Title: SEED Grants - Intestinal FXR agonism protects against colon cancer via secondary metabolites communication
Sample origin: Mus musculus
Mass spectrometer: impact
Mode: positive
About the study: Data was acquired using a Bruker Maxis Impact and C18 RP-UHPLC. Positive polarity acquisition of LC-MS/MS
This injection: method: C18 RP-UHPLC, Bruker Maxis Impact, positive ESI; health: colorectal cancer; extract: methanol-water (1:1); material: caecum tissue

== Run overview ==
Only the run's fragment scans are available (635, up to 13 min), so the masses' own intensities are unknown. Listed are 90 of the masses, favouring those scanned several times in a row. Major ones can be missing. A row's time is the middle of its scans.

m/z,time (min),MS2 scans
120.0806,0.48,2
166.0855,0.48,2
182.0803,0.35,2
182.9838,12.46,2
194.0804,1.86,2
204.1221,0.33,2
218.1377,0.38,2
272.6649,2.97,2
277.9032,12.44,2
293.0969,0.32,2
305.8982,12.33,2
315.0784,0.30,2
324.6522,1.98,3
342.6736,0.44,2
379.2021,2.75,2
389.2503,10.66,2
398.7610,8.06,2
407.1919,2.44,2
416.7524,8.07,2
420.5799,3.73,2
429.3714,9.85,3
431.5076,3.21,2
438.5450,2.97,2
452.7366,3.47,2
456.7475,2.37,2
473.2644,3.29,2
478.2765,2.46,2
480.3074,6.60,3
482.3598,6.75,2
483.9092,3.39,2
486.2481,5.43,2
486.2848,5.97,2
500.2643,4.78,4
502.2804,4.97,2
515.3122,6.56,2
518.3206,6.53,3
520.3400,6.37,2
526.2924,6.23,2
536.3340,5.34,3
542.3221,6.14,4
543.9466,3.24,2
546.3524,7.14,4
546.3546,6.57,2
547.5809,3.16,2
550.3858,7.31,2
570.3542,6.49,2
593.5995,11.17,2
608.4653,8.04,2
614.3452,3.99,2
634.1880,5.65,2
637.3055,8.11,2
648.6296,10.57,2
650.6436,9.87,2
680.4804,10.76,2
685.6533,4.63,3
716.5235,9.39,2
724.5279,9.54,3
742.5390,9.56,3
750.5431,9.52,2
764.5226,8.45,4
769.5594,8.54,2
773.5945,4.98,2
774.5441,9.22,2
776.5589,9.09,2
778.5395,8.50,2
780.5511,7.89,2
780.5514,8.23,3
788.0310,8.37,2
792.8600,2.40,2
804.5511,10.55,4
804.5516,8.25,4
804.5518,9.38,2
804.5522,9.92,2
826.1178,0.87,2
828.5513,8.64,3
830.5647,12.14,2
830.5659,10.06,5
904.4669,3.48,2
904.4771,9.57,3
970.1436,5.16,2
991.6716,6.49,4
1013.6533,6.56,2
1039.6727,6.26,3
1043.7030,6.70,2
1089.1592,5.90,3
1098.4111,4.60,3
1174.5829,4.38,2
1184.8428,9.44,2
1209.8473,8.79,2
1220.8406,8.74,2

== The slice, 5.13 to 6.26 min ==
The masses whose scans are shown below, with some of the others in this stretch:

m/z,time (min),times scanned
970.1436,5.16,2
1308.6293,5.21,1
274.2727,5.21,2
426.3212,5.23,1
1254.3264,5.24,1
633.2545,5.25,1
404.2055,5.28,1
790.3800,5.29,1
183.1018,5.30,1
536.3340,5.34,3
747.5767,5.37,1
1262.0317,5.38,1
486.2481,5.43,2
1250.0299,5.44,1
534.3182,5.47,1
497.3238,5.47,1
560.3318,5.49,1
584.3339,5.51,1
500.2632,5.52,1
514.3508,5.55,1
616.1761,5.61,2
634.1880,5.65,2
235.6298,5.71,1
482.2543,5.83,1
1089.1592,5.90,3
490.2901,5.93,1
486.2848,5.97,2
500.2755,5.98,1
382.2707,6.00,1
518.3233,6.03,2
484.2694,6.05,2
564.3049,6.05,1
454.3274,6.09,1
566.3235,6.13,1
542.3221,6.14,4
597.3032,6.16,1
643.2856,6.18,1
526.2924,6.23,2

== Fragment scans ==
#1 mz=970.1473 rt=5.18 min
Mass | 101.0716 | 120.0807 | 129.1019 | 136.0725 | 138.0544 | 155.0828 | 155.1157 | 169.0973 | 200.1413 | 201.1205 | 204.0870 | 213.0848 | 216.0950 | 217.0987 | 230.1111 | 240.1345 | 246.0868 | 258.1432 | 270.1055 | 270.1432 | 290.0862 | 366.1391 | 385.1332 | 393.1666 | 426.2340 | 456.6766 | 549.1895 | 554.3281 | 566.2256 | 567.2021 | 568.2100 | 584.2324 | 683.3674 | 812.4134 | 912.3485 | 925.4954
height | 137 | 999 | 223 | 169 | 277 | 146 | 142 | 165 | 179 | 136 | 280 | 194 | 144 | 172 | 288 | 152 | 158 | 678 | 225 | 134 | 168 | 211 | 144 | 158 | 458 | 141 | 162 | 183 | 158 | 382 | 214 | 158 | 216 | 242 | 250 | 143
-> Small ions: 120.0807 C8H10N+, 101.0716 C4H9N2O+.

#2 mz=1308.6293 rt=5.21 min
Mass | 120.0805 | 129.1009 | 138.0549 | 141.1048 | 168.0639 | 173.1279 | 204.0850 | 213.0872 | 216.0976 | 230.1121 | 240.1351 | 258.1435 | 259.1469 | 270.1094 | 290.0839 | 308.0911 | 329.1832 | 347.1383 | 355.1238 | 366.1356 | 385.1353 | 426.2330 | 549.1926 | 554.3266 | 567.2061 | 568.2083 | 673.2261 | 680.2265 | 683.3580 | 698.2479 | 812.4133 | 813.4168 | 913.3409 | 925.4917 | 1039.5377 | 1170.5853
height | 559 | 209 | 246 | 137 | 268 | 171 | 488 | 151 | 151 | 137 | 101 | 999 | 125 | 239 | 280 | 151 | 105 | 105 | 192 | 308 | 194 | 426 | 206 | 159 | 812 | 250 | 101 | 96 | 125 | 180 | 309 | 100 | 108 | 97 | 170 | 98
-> Small ions: 138.0549 C7H8NO2+, 120.0805 C8H10N+.

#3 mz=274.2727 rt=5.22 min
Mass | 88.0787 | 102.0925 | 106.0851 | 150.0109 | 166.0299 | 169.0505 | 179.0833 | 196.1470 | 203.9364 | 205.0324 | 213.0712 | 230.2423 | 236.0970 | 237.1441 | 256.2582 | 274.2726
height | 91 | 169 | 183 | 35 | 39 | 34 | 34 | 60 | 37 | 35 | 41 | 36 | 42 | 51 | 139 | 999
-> [M+H]+ of C16H35NO2; probably Lauryldiethanolamine, CCCCCCCCCCCCN(CCO)CCO or a near isomer.

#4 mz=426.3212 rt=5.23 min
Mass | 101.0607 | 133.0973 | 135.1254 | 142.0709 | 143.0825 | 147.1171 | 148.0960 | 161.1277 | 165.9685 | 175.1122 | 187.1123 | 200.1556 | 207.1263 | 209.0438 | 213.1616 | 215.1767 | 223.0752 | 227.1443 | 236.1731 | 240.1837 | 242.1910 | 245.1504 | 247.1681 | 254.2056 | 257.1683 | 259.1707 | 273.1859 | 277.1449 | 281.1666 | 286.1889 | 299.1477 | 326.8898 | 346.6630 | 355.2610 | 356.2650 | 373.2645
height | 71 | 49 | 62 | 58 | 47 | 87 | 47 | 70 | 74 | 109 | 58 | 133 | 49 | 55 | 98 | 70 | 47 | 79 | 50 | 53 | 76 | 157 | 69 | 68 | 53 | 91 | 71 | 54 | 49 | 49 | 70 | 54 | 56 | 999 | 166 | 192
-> [M+NH4]+ of C24H40O5; a weak lead is cholic acid, CC(CCC(=O)O)C1CCC2C3C(O)CC4CC(O)CCC4(C)C3CC(O)C12C or something close to it. Class: Steroids and steroid derivatives.
Ranked candidates for C24H40O5 [M+NH4]+: cholic acid, CC(CCC(=O)O)C1CCC2C3C(O)CC4CC(O)CCC4(C)C3CC(O)C12C (12%); 1beta,3alpha,7alpha-Trihydroxy-5beta-cholan-24-oic Acid, CC(CCC(=O)O)C1CCC2C3C(O)CC4CC(O)CC(O)C4(C)C3CCC12C (5%); avicholic acid, CC(CCC(=O)O)C1C(O)CC2C3C(O)CC4CC(O)CCC4(C)C3CCC21C (3%); other (80%)
Peak formulas, by exact mass: 147.1171 C11H15+; 175.1122 C12H15O+; 187.1123 C13H15O+; 200.1556 C15H20+•; 355.2610 C24H35O2+

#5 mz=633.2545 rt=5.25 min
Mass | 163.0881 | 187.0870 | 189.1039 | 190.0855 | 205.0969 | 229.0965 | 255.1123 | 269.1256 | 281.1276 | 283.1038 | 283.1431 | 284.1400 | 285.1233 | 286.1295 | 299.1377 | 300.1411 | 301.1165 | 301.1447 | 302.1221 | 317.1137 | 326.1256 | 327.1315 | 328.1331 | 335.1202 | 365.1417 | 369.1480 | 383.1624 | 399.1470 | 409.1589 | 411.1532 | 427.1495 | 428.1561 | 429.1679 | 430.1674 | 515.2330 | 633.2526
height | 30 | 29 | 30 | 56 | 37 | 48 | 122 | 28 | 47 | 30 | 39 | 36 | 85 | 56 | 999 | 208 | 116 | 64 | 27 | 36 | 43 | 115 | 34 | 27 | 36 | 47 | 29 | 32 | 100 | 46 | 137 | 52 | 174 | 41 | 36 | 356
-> Ion formula probably C33H37N4O9+.
Peak formulas, by exact mass: 190.0855 C11H12NO2+; 229.0965 C13H13N2O2+; 255.1123 C15H15N2O2+; 281.1276 C17H17N2O2+; 285.1233 C16H17N2O3+; 286.1295 C13H20NO6+; 299.1377 C17H19N2O3+; 301.1165 C16H17N2O4+; 327.1315 C18H19N2O4+; 369.1480 C25H21O3+; 411.1532 C22H23N2O6+; 427.1495 C22H23N2O7+; 429.1679 C27H25O5+; 633.2526 precursor

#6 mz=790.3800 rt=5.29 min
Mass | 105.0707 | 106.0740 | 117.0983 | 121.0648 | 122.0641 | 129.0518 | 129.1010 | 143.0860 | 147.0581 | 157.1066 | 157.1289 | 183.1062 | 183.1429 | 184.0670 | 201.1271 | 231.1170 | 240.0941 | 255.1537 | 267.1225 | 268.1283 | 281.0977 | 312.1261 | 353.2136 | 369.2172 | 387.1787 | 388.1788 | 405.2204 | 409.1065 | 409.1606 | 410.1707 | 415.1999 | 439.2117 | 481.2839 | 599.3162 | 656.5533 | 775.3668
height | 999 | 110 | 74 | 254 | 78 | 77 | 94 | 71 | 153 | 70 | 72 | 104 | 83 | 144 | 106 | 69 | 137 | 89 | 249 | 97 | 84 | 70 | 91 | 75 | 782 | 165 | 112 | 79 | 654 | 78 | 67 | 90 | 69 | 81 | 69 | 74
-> Ion formula probably C44H56NO12+. This ion alone may not settle the call.

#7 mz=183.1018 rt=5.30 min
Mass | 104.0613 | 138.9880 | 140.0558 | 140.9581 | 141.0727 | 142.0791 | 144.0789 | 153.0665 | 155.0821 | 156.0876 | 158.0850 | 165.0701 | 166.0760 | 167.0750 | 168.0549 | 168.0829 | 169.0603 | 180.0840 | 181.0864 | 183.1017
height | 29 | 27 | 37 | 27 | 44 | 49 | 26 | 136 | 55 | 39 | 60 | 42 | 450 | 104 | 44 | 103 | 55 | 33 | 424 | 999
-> Ion formula probably C10H15O3+. Possibly formed in the source.

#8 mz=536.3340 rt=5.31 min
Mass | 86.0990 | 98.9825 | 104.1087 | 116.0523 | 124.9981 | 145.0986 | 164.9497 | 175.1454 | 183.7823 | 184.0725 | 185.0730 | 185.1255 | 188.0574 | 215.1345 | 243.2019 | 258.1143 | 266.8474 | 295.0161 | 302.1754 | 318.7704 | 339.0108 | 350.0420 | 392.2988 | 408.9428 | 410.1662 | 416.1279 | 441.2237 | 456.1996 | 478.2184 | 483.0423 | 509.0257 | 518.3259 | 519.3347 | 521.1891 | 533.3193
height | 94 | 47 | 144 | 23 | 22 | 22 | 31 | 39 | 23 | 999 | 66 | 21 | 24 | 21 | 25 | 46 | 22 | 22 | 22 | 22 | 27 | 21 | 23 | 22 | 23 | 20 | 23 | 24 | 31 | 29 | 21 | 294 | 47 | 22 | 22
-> Likely the lipid PC 18:1 (C26H50NO8P, [M+H]+). This scan alone may not settle the call.
Peak formulas, by exact mass: 184.0725 C5H15NO4P+; 518.3259 C26H49NO7P+ loss of H2O

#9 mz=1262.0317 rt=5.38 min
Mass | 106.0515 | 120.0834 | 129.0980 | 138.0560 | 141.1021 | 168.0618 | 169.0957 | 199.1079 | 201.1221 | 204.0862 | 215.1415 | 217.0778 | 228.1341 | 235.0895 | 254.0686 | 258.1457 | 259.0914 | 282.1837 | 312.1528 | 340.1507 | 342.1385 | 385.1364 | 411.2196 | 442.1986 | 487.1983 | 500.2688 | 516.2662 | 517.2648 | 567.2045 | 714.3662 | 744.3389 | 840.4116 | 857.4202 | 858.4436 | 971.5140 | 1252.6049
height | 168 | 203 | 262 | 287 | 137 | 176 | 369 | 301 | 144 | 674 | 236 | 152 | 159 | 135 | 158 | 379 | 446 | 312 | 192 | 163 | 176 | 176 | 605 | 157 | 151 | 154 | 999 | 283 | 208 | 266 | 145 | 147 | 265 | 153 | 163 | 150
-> Small ions: 141.1021 C7H13N2O+.

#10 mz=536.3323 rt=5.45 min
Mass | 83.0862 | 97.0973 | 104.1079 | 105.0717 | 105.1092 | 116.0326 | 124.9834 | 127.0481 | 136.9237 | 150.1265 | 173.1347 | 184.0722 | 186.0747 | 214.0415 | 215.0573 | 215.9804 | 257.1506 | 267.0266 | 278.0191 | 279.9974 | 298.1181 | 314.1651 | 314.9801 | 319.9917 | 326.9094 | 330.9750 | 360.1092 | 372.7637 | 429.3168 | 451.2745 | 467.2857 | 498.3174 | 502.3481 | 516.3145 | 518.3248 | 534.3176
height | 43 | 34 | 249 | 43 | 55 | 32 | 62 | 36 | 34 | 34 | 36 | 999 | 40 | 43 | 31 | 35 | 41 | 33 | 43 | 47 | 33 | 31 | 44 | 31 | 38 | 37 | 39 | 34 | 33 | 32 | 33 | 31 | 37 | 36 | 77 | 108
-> Ion formula probably C26H51NO8P+. Class: Glycerophospholipids.
Peak formulas, by exact mass: 83.0862 C6H11+; 184.0722 C5H15NO4P+; 257.1506 C10H26O5P+; 518.3248 C26H49NO7P+ loss of H2O

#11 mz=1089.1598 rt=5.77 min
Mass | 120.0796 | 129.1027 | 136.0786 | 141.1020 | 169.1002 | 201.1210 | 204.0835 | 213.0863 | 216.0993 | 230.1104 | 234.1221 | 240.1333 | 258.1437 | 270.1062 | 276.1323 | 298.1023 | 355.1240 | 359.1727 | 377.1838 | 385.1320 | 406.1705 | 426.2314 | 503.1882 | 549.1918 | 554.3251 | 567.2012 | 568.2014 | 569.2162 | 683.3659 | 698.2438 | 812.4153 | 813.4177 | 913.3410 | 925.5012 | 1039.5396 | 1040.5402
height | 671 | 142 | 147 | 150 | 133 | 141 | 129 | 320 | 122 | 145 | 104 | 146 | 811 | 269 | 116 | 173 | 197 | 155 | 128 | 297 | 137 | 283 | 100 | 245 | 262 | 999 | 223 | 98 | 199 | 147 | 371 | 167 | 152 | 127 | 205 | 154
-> Small ions: 169.1002 C13H13+, 129.1027 C6H13N2O+.

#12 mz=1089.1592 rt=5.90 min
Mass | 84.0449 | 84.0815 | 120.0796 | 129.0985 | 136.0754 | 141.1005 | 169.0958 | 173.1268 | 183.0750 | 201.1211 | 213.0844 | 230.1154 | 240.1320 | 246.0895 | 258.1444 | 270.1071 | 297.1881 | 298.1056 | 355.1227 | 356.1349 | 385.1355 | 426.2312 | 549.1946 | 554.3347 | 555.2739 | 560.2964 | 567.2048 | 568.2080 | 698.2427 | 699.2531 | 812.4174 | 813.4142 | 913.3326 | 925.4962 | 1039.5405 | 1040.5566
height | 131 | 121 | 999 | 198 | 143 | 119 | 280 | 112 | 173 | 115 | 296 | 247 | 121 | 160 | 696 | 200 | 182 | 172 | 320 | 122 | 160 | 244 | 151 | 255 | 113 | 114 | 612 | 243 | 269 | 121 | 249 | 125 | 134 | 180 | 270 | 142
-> Small ions: 84.0815 C5H10N+, 84.0449 C4H6NO+.

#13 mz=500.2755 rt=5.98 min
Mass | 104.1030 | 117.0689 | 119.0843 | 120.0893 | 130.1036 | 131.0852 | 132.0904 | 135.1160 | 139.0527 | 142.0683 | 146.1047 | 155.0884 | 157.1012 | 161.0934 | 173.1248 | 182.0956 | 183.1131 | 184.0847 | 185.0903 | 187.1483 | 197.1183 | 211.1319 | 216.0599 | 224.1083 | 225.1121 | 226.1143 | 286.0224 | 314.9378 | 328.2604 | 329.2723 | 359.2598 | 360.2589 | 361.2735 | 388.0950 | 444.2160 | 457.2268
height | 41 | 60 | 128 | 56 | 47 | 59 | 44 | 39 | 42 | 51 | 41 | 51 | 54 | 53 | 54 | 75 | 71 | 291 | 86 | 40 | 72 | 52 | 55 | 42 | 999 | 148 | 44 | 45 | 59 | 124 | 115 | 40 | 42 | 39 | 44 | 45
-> Likely the lipid LPE 20:5 (C25H42NO7P, [M+H]+). This scan alone may not settle the call.
Peak formulas, by exact mass: 117.0689 C9H9+; 119.0843 C9H11+; 131.0852 C10H11+; 157.1012 C12H13+; 182.0956 C13H12N+; 183.1131 C7H20O3P+; 187.1483 C14H19+; 211.1319 C12H19O3+; 225.1121 C12H17O4+; 329.2723 C22H35NO+•; 361.2735 C23H37O3+; 444.2160 C21H35NO7P+ loss of C4H8

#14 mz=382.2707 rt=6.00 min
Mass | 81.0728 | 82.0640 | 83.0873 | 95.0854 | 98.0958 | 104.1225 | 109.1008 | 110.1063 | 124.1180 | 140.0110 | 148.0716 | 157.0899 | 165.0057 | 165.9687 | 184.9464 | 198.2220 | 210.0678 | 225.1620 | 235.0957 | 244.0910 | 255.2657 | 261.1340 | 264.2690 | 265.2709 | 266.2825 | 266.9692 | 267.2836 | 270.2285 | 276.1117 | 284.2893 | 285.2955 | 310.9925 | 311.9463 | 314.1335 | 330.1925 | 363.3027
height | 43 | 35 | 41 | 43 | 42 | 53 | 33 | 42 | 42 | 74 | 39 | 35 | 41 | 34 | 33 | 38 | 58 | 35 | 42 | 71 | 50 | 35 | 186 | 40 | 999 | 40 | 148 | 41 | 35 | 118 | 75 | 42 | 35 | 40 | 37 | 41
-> Ion formula C18H41NO5P+; adduct and structure open.

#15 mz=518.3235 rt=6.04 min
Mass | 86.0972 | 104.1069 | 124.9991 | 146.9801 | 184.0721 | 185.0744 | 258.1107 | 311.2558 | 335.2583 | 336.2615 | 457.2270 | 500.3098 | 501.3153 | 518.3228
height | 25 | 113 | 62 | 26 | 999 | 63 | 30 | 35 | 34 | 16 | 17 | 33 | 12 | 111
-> Likely formula C26H48NO7P ([M+H]+, ion C26H49NO7P+). Class: Glycerophospholipids.
Peak formulas, by exact mass: 104.1069 C5H14NO+; 124.9991 C2H6O4P+; 184.0721 C5H15NO4P+; 518.3228 precursor

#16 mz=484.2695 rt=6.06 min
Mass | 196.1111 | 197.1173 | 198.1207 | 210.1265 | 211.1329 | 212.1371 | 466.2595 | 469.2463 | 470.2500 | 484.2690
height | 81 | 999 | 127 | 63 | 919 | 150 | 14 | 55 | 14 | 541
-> Ion formula probably C21H43NO9P+. This scan alone may not settle the call.
Peak formulas, by exact mass: 196.1111 C14H14N+; 197.1173 C11H17O3+; 210.1265 C15H16N+; 211.1329 C12H19O3+; 484.2690 precursor

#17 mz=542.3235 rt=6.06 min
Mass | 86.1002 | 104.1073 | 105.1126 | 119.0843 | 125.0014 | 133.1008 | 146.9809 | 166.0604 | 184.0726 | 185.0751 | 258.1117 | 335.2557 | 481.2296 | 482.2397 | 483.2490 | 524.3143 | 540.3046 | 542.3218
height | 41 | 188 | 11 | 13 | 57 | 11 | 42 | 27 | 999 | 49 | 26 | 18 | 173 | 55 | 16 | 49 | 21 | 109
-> Likely the lipid LPC 20:5 (C28H48NO7P, [M+H]+).
Peak formulas, by exact mass: 104.1073 C5H14NO+; 184.0726 C5H15NO4P+; 524.3143 C28H47NO6P+ loss of H2O; 542.3218 precursor

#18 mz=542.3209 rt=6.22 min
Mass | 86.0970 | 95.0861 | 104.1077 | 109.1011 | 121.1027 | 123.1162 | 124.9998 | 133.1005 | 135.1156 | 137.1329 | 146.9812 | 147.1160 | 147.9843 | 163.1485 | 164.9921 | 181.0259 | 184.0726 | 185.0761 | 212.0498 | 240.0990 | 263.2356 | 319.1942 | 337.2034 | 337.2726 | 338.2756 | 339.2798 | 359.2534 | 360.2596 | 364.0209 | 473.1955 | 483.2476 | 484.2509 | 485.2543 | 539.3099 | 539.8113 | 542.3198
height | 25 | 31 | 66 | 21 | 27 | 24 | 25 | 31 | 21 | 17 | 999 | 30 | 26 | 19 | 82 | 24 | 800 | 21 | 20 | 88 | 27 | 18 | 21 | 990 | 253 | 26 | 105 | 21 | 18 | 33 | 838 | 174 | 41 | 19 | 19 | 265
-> Likely formula C26H50NO7P ([M+Na]+, ion C26H50NNaO7P+). Class: Glycerophospholipids.
Peak formulas, by exact mass: 104.1077 C5H14NO+; 146.9812 C2H5NaO4P+; 164.9921 C2H7NaO5P+; 359.2534 C21H36NaO3+; 483.2476 C23H41NaO7P+ loss of C3H9N; 542.3198 precursor

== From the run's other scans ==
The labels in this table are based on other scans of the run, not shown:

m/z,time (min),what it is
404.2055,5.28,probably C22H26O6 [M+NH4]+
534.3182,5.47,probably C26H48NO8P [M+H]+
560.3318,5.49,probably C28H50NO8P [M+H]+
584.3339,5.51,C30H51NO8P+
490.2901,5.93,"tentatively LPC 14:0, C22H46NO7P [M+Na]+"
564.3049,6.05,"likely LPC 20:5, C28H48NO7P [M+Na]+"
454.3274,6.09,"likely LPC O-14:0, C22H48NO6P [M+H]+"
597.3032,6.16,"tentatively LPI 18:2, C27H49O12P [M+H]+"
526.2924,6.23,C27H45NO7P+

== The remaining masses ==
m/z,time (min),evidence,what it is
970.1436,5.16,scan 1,unlabelled
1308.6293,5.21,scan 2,unlabelled
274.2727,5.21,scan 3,"likely Lauryldiethanolamine or an isomer, C16H35NO2 [M+H]+, usually a lab contaminant"
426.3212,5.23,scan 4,"tentatively cholic acid or an isomer, C24H40O5 [M+NH4]+"
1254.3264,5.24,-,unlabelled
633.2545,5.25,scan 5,tentatively C33H37N4O9+
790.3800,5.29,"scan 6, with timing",probably [2M+NH4]+ of the molecule that gives 404.2055 (C22H26O6)
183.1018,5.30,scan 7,tentatively C10H15O3+
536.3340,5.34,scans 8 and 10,"likely PC 18:1, C26H50NO8P [M+H]+"
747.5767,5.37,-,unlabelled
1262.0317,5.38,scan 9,unlabelled
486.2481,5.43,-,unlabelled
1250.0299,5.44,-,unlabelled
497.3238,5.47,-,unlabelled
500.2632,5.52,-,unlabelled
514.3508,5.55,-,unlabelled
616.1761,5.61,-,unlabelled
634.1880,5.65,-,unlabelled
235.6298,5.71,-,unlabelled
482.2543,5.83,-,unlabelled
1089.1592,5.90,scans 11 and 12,unlabelled
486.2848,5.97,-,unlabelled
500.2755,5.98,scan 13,"likely LPE 20:5, C25H42NO7P [M+H]+"
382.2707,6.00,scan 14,probably C18H41NO5P+
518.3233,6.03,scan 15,probably C26H48NO7P [M+H]+
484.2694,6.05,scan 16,tentatively C21H43NO9P+
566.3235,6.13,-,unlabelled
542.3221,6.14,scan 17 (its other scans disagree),"likely LPC 20:5, C28H48NO7P [M+H]+"
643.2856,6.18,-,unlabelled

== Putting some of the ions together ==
- At 5.28 min, 2 masses probably come from one molecule, C22H26O6: 404.2055 [M+NH4]+ and 790.3800 [2M+NH4]+.